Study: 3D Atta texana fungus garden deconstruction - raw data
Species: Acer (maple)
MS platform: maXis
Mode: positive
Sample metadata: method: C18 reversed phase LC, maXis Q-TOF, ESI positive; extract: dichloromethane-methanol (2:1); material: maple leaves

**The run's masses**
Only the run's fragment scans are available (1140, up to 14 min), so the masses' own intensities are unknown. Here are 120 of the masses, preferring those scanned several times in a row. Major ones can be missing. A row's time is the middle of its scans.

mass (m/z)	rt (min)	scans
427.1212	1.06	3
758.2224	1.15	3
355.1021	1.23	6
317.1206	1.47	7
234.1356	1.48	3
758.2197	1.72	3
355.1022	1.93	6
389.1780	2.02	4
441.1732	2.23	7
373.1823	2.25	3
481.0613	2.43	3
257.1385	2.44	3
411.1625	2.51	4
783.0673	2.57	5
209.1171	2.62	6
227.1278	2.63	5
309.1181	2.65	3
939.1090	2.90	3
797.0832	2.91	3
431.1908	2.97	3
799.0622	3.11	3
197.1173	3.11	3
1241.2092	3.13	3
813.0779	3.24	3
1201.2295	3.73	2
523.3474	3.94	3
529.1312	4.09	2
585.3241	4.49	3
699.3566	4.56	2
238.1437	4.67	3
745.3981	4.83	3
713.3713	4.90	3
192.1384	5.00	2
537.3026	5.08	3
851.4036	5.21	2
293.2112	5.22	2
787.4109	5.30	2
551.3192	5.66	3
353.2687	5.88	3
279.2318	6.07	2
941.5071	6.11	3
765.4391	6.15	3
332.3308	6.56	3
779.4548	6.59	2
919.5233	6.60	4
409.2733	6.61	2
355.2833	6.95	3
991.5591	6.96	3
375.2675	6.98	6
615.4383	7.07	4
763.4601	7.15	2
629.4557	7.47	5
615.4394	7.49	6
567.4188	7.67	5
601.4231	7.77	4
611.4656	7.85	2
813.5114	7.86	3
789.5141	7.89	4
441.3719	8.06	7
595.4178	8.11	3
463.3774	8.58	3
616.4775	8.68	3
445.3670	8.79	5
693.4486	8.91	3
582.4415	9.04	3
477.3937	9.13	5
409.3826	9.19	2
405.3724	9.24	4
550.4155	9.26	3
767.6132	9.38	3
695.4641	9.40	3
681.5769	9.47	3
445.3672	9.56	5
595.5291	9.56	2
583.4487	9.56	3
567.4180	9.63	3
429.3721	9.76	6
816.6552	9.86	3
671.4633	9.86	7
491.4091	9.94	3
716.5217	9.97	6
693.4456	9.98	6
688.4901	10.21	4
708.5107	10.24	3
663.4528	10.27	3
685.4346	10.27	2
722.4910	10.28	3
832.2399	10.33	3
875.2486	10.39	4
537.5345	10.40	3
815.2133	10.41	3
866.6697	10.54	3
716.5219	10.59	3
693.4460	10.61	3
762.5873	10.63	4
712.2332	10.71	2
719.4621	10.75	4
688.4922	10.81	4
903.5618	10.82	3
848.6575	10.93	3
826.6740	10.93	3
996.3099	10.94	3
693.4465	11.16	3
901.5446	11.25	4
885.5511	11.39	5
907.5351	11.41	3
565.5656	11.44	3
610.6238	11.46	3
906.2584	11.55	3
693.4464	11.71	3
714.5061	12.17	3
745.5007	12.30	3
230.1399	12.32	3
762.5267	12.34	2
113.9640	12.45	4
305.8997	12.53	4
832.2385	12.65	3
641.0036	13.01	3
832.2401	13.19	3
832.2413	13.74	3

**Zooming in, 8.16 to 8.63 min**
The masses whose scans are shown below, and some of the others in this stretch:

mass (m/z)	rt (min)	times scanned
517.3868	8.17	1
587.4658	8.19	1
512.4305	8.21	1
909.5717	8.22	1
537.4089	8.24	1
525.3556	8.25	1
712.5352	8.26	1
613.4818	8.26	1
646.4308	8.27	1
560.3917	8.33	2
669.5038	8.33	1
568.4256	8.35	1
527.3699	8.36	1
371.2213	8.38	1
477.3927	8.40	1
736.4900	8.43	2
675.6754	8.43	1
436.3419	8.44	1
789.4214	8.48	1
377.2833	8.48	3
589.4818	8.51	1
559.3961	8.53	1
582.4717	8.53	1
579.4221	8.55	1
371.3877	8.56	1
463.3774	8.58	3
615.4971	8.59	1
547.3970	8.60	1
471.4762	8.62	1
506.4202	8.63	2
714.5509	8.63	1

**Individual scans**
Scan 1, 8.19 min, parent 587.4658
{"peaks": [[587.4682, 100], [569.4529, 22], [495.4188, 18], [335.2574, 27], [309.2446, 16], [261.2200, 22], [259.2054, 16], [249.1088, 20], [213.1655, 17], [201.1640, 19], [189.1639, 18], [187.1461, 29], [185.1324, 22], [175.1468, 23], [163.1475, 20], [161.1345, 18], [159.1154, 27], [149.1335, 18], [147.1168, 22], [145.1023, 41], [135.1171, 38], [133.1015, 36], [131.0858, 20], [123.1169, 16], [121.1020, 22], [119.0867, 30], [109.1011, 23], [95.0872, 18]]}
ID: Ion formula probably C37H63O5+.
Fragment ions: 109.1011 C8H13+; 121.1020 C9H13+; 123.1169 C9H15+; 131.0858 C10H11+; 133.1015 C10H13+; 135.1171 C10H15+; 145.1023 C11H13+; 147.1168 C11H15+; 149.1335 C11H17+; 163.1475 C12H19+; 185.1324 C14H17+; 189.1639 C14H21+; 201.1640 C15H21+; 259.2054 C18H27O+; 335.2574 C21H35O3+; 495.4188 C34H55O2+ (loss of C3H8O3); 587.4682 C37H63O5+ precursor

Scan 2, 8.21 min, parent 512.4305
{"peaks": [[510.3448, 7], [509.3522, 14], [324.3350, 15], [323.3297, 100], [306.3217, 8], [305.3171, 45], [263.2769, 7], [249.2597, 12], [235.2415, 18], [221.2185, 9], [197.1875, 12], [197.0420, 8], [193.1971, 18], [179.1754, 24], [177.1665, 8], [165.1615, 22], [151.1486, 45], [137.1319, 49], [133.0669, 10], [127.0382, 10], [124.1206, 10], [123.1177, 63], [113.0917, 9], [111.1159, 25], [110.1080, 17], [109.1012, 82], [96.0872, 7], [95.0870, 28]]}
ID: Composition C30H58NO5+; not identified further. (p = 0.91).
Fragment ions: 109.1012 C8H13+; 123.1177 C9H15+; 127.0382 C6H7O3+; 137.1319 C10H17+; 151.1486 C11H19+; 235.2415 C17H31+; 323.3297 C22H43O+ (loss of C8H15NO4)

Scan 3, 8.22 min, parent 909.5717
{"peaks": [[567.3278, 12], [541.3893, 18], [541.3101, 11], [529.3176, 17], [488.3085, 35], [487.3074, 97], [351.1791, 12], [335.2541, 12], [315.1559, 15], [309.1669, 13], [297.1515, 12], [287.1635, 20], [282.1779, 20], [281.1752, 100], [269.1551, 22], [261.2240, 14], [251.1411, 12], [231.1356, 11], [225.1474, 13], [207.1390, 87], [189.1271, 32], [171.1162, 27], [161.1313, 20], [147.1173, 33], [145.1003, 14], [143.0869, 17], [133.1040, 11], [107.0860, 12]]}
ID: Small ions: 171.1162 C13H15+, 147.1173 C11H15+, 107.0860 C8H11+. No formula scored well. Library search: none.

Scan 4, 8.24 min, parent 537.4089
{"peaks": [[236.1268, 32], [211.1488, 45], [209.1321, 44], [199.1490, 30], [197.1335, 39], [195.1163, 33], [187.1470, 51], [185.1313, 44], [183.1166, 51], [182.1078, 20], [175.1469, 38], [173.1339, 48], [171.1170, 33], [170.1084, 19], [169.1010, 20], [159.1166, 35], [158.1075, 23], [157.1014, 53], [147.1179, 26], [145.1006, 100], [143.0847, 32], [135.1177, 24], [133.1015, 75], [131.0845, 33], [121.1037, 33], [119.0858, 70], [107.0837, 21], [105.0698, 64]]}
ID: Ion formula probably C39H53O+. (p = 0.78). Class: Prenol lipids.
Fragment ions: 105.0698 C8H9+; 119.0858 C9H11+; 133.1015 C10H13+; 135.1177 C10H15+; 143.0847 C11H11+; 145.1006 C11H13+; 147.1179 C11H15+; 157.1014 C12H13+; 159.1166 C12H15+; 169.1010 C13H13+; 170.1084 C13H14+•; 171.1170 C13H15+; 183.1166 C14H15+; 195.1163 C15H15+; 197.1335 C15H17+; 199.1490 C15H19+; 209.1321 C16H17+; 211.1488 C16H19+

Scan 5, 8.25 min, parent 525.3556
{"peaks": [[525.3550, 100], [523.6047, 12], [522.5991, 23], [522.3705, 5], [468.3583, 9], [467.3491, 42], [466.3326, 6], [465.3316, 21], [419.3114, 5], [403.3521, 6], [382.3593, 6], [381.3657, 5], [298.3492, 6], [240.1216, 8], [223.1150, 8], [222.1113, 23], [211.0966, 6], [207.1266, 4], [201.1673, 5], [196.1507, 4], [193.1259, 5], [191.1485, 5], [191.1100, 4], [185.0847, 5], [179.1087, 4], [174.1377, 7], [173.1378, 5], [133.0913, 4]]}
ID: Ion formula probably C31H50NaO5+. A better scan would help confirm this.

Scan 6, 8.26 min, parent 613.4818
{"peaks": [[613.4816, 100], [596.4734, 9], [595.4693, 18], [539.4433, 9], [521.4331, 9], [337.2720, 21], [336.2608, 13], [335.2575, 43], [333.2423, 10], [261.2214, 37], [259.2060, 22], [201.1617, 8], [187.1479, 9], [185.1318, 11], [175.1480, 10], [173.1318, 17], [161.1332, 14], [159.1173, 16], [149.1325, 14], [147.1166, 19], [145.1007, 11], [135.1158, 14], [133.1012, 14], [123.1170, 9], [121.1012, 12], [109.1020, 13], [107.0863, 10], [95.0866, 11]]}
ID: Ion C39H65O5+, likely [M+H]+ of C39H64O5; structure open. (p = 0.94).
Fragment ions: 107.0863 C8H11+; 109.1020 C8H13+; 121.1012 C9H13+; 123.1170 C9H15+; 133.1012 C10H13+; 145.1007 C11H13+; 147.1166 C11H15+; 149.1325 C11H17+; 159.1173 C12H15+; 161.1332 C12H17+; 173.1318 C13H17+; 175.1480 C13H19+; 185.1318 C14H17+; 187.1479 C14H19+; 259.2060 C18H27O+; 261.2214 C18H29O+; 333.2423 C21H33O3+; 335.2575 C21H35O3+; 613.4816 C39H65O5+ precursor

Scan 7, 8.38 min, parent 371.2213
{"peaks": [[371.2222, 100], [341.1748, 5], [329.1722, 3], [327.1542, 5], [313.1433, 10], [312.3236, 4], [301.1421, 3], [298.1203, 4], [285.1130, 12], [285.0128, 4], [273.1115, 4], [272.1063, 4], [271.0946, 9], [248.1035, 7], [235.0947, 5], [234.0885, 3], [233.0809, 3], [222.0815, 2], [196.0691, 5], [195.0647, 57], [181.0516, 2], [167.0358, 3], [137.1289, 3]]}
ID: Ion formula probably C23H31O4+. (p = 0.74).
Fragment ions: 195.0647 C10H11O4+ (loss of C13H20); 233.0809 C13H13O4+ (loss of C10H18); 248.1035 C14H16O4+•; 273.1115 C16H17O4+ (loss of C7H14); 285.1130 C17H17O4+ (loss of C6H14); 313.1433 C19H21O4+ (loss of C4H10); 341.1748 C21H25O4+ (loss of C2H6); 371.2222 C23H31O4+ precursor

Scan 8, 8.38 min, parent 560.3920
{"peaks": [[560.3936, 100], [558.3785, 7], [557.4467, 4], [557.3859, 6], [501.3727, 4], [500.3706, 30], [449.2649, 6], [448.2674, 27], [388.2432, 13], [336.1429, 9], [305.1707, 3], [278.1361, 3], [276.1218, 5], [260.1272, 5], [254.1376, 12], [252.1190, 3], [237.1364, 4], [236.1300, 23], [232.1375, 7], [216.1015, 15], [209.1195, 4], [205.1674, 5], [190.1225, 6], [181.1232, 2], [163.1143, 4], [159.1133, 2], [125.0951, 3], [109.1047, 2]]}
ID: Ion C31H55NNaO6+, likely [M+Na]+ of C31H55NO6; structure open. (p = 0.78).
Fragment ions: 181.1232 C11H17O2+; 190.1225 C12H16NO+; 209.1195 C15H15N+•; 216.1015 C13H14NO2+; 237.1364 C13H19NO3+•; 254.1376 C11H21NNaO4+; 276.1218 C13H19NNaO4+; 278.1361 C13H21NNaO4+; 336.1429 C15H23NNaO6+; 448.2674 C23H39NNaO6+ (loss of C8H16); 500.3706 C29H51NNaO4+ (loss of C2H4O2); 560.3936 C31H55NNaO6+ precursor

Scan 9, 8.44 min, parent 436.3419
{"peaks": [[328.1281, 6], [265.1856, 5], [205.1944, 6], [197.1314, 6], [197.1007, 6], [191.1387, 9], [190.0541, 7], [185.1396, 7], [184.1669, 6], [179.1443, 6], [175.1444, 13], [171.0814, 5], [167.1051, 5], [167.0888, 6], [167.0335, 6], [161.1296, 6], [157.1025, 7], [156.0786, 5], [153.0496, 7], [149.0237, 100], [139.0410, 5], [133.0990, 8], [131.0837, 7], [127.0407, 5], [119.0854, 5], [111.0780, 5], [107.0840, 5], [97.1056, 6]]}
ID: Composition C26H46NO4+; not identified further. (p = 0.92).
Fragment ions: 119.0854 C9H11+; 149.0237 C8H5O3+; 167.0335 C8H7O4+; 171.0814 C12H11O+; 205.1944 C15H25+
Chance of each structure for C26H42O4 [M+NH4]+: 10% Dinonyl phthalate, CCCCCCCCCOC(=O)c1ccccc1C(=O)OCCCCCCCCC; 4% Octyl decyl phthalate, CCCCCCCCCCOC(=O)c1ccccc1C(=O)OCCCCCCCC; 3% bis(2-ethylheptyl) benzene-1,2-dicarboxylate, CCCCCC(CC)COC(=O)c1ccccc1C(=O)OCC(CC)CCCCC; 83% other

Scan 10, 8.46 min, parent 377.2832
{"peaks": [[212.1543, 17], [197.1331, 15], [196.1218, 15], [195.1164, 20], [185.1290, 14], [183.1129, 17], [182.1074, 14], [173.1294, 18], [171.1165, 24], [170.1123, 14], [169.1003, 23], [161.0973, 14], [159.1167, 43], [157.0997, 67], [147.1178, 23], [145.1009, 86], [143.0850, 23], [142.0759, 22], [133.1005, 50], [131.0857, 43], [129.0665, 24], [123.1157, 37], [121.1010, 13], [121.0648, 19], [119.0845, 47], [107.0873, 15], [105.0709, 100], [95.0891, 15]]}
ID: Small ions: 171.1165 C13H15+, 159.1167 C12H15+, 147.1178 C11H15+, 145.1009 C11H13+, 143.0850 C11H11+, 133.1005 C10H13+, 131.0857 C10H11+, 121.1010 C9H13+. No formula scored well. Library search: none.

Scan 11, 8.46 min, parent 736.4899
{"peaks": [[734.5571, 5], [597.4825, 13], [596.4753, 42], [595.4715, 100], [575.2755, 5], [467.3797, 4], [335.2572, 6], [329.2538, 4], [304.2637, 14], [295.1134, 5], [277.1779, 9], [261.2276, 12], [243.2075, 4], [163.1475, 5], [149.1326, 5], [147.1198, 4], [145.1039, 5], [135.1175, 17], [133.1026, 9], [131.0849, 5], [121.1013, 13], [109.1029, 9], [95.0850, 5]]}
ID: PE 36:6, C41H70NO8P, [M+H]+; phosphatidylethanolamine by its class-specific fragments.
Fragment ions: 95.0850 C7H11+; 121.1013 C9H13+; 131.0849 C10H11+; 135.1175 C10H15+; 149.1326 C11H17+; 163.1475 C12H19+; 295.1134 C22H15O+; 304.2637 C20H34NO+; 335.2572 C21H35O3+

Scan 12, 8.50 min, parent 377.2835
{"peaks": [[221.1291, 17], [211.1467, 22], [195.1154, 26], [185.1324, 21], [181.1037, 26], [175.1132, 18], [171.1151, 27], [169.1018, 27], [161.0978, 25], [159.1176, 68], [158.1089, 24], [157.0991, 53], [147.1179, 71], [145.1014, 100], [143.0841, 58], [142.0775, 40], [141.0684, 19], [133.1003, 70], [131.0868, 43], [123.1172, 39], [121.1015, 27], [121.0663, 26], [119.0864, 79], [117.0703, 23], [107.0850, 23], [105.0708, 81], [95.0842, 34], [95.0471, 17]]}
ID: Ranked ion formulas (unconfirmed): C27H37O+, score 0.75. If C27H37O+: fragment formulas: 185.1324 C14H17+, 169.1018 C13H13+, 159.1176 C12H15+, 147.1179 C11H15+, 145.1014 C11H13+, 123.1172 C9H15+, 121.1015 C9H13+, 119.0864 C9H11+, 117.0703 C9H9+, 107.0850 C8H11+, 105.0708 C8H9+. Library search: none.

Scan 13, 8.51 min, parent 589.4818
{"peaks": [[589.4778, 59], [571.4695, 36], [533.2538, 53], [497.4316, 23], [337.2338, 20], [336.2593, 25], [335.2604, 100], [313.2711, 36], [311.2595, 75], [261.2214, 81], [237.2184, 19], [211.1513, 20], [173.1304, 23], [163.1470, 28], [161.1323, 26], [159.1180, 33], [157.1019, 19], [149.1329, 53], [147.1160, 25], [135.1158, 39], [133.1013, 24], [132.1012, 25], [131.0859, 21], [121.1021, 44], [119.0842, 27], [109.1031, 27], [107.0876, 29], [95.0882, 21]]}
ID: Small ions: 161.1323 C12H17+, 157.1019 C12H13+, 149.1329 C11H17+, 133.1013 C10H13+, 131.0859 C10H11+, 121.1021 C9H13+. No formula scored well. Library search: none.

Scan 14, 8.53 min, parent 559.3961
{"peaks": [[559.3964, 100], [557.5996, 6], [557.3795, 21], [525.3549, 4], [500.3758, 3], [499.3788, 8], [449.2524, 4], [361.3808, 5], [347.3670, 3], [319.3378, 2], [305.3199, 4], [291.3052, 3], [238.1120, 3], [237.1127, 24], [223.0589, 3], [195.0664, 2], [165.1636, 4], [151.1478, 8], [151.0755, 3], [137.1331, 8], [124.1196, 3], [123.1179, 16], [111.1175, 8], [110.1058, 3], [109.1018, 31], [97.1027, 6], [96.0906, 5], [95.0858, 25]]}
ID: Ion formula probably C32H56NaO6+. (p = 0.65).
Fragment ions: 95.0858 C7H11+; 109.1018 C8H13+; 111.1175 C8H15+; 123.1179 C9H15+; 137.1331 C10H17+; 151.0755 C9H11O2+; 151.1478 C11H19+; 165.1636 C12H21+; 195.0664 C10H11O4+; 223.0589 C9H12NaO5+; 237.1127 C13H17O4+; 291.3052 C21H39+; 305.3199 C22H41+; 319.3378 C23H43+; 559.3964 C32H56NaO6+ precursor

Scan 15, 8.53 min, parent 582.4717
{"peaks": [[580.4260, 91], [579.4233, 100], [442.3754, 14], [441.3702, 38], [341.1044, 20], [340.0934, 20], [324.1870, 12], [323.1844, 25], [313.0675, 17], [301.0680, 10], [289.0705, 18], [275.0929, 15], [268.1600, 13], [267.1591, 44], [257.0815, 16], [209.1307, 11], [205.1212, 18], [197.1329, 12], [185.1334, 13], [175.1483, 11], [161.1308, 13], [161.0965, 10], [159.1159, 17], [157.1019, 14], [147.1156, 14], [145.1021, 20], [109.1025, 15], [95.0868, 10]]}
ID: Small ions: 157.1019 C12H13+, 145.1021 C11H13+. No formula scored well. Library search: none.

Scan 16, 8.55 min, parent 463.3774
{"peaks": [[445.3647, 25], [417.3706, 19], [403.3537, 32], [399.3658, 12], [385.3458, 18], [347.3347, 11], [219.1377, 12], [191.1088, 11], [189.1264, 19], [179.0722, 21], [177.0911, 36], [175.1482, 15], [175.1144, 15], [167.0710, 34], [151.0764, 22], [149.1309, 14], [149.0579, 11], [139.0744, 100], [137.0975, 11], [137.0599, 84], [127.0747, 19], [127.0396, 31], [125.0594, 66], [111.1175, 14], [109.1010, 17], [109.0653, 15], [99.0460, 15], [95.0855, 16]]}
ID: Ion formula probably C29H51O4+. (p = 0.81).
Fragment ions: 95.0855 C7H11+; 109.0653 C7H9O+; 109.1010 C8H13+; 111.1175 C8H15+; 125.0594 C7H9O2+; 127.0396 C6H7O3+; 127.0747 C7H11O2+; 137.0599 C8H9O2+; 151.0764 C9H11O2+; 167.0710 C9H11O3+; 175.1482 C13H19+; 177.0911 C11H13O2+; 219.1377 C14H19O2+; 385.3458 C27H45O+ (loss of C2H6O3)
Chance of each structure for C29H50O4 [M+H]+: 19% Alpha-Tocospiro A, CC(=O)C1(O)C(C)=C(C)C(=O)C12CCC(C)(CCCC(C)CCCC(C)CCCC(C)C)O2; 5% CC(=O)C12OC(C)(CCCC(C)CCCC(C)CCCC(C)C)CCC1(O)C(=O)C(C)=C2C; 4% (3beta,22R,23R,24S)-3,22,23-Trihydroxystigmastan-6-one, CCC(C(C)C)C(O)C(O)C(C)C1CCC2C3CC(=O)C4CC(O)CCC4(C)C3CCC12C; 72% other

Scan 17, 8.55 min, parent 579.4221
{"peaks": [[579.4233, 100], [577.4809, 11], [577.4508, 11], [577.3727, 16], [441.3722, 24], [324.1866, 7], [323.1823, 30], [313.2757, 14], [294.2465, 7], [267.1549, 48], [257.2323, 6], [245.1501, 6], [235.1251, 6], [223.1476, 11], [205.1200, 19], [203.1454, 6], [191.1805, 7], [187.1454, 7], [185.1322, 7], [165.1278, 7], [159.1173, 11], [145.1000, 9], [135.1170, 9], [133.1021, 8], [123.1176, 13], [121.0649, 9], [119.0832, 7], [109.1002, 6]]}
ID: Small ions: 165.1278 C11H17O+, 159.1173 C12H15+, 135.1170 C10H15+, 133.1021 C10H13+, 123.1176 C9H15+, 121.0649 C8H9O+. No formula scored well. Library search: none.

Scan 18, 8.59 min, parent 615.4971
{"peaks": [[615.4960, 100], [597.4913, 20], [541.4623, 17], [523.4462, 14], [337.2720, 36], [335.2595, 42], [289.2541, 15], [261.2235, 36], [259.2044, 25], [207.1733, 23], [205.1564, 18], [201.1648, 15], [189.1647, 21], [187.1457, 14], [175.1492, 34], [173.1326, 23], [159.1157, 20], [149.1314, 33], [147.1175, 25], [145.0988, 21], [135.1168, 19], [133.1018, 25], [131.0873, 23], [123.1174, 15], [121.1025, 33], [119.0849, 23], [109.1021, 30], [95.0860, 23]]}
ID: Ion formula probably C39H67O5+.

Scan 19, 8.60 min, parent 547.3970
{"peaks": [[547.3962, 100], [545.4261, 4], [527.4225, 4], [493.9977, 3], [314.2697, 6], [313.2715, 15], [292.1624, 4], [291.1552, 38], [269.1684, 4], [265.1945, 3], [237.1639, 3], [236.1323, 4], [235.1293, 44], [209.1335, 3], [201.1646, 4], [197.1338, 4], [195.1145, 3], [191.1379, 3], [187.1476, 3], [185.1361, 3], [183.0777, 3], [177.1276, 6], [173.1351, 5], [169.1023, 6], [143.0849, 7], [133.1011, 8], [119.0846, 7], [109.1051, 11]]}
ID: Ion formula probably C31H56NaO6+. A better scan would help confirm this.

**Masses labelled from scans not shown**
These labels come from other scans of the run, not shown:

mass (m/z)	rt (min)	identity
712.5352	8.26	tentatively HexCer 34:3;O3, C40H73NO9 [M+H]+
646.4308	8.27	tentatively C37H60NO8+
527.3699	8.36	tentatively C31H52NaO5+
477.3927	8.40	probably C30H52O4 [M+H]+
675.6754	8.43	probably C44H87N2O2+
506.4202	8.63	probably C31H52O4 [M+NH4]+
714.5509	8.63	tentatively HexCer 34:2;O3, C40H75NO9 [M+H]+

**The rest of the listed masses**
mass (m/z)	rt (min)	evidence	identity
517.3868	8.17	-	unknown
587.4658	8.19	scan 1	tentatively C37H63O5+
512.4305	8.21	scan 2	C30H58NO5+
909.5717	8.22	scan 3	unknown
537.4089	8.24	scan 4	tentatively C39H53O+
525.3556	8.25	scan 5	tentatively C31H50NaO5+
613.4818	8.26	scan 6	probably C39H64O5 [M+H]+
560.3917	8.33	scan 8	probably C31H55NO6 [M+Na]+
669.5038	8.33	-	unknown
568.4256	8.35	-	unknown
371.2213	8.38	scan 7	tentatively C23H31O4+
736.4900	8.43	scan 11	PE 36:6, C41H70NO8P [M+H]+
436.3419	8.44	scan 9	C26H46NO4+
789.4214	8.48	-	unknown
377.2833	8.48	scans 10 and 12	unknown
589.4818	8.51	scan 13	unknown
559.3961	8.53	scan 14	tentatively C32H56NaO6+
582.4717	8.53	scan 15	unknown
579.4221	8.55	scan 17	unknown
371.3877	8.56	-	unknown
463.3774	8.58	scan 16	tentatively C29H51O4+
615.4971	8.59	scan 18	tentatively C39H67O5+
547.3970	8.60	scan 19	tentatively C31H56NaO6+
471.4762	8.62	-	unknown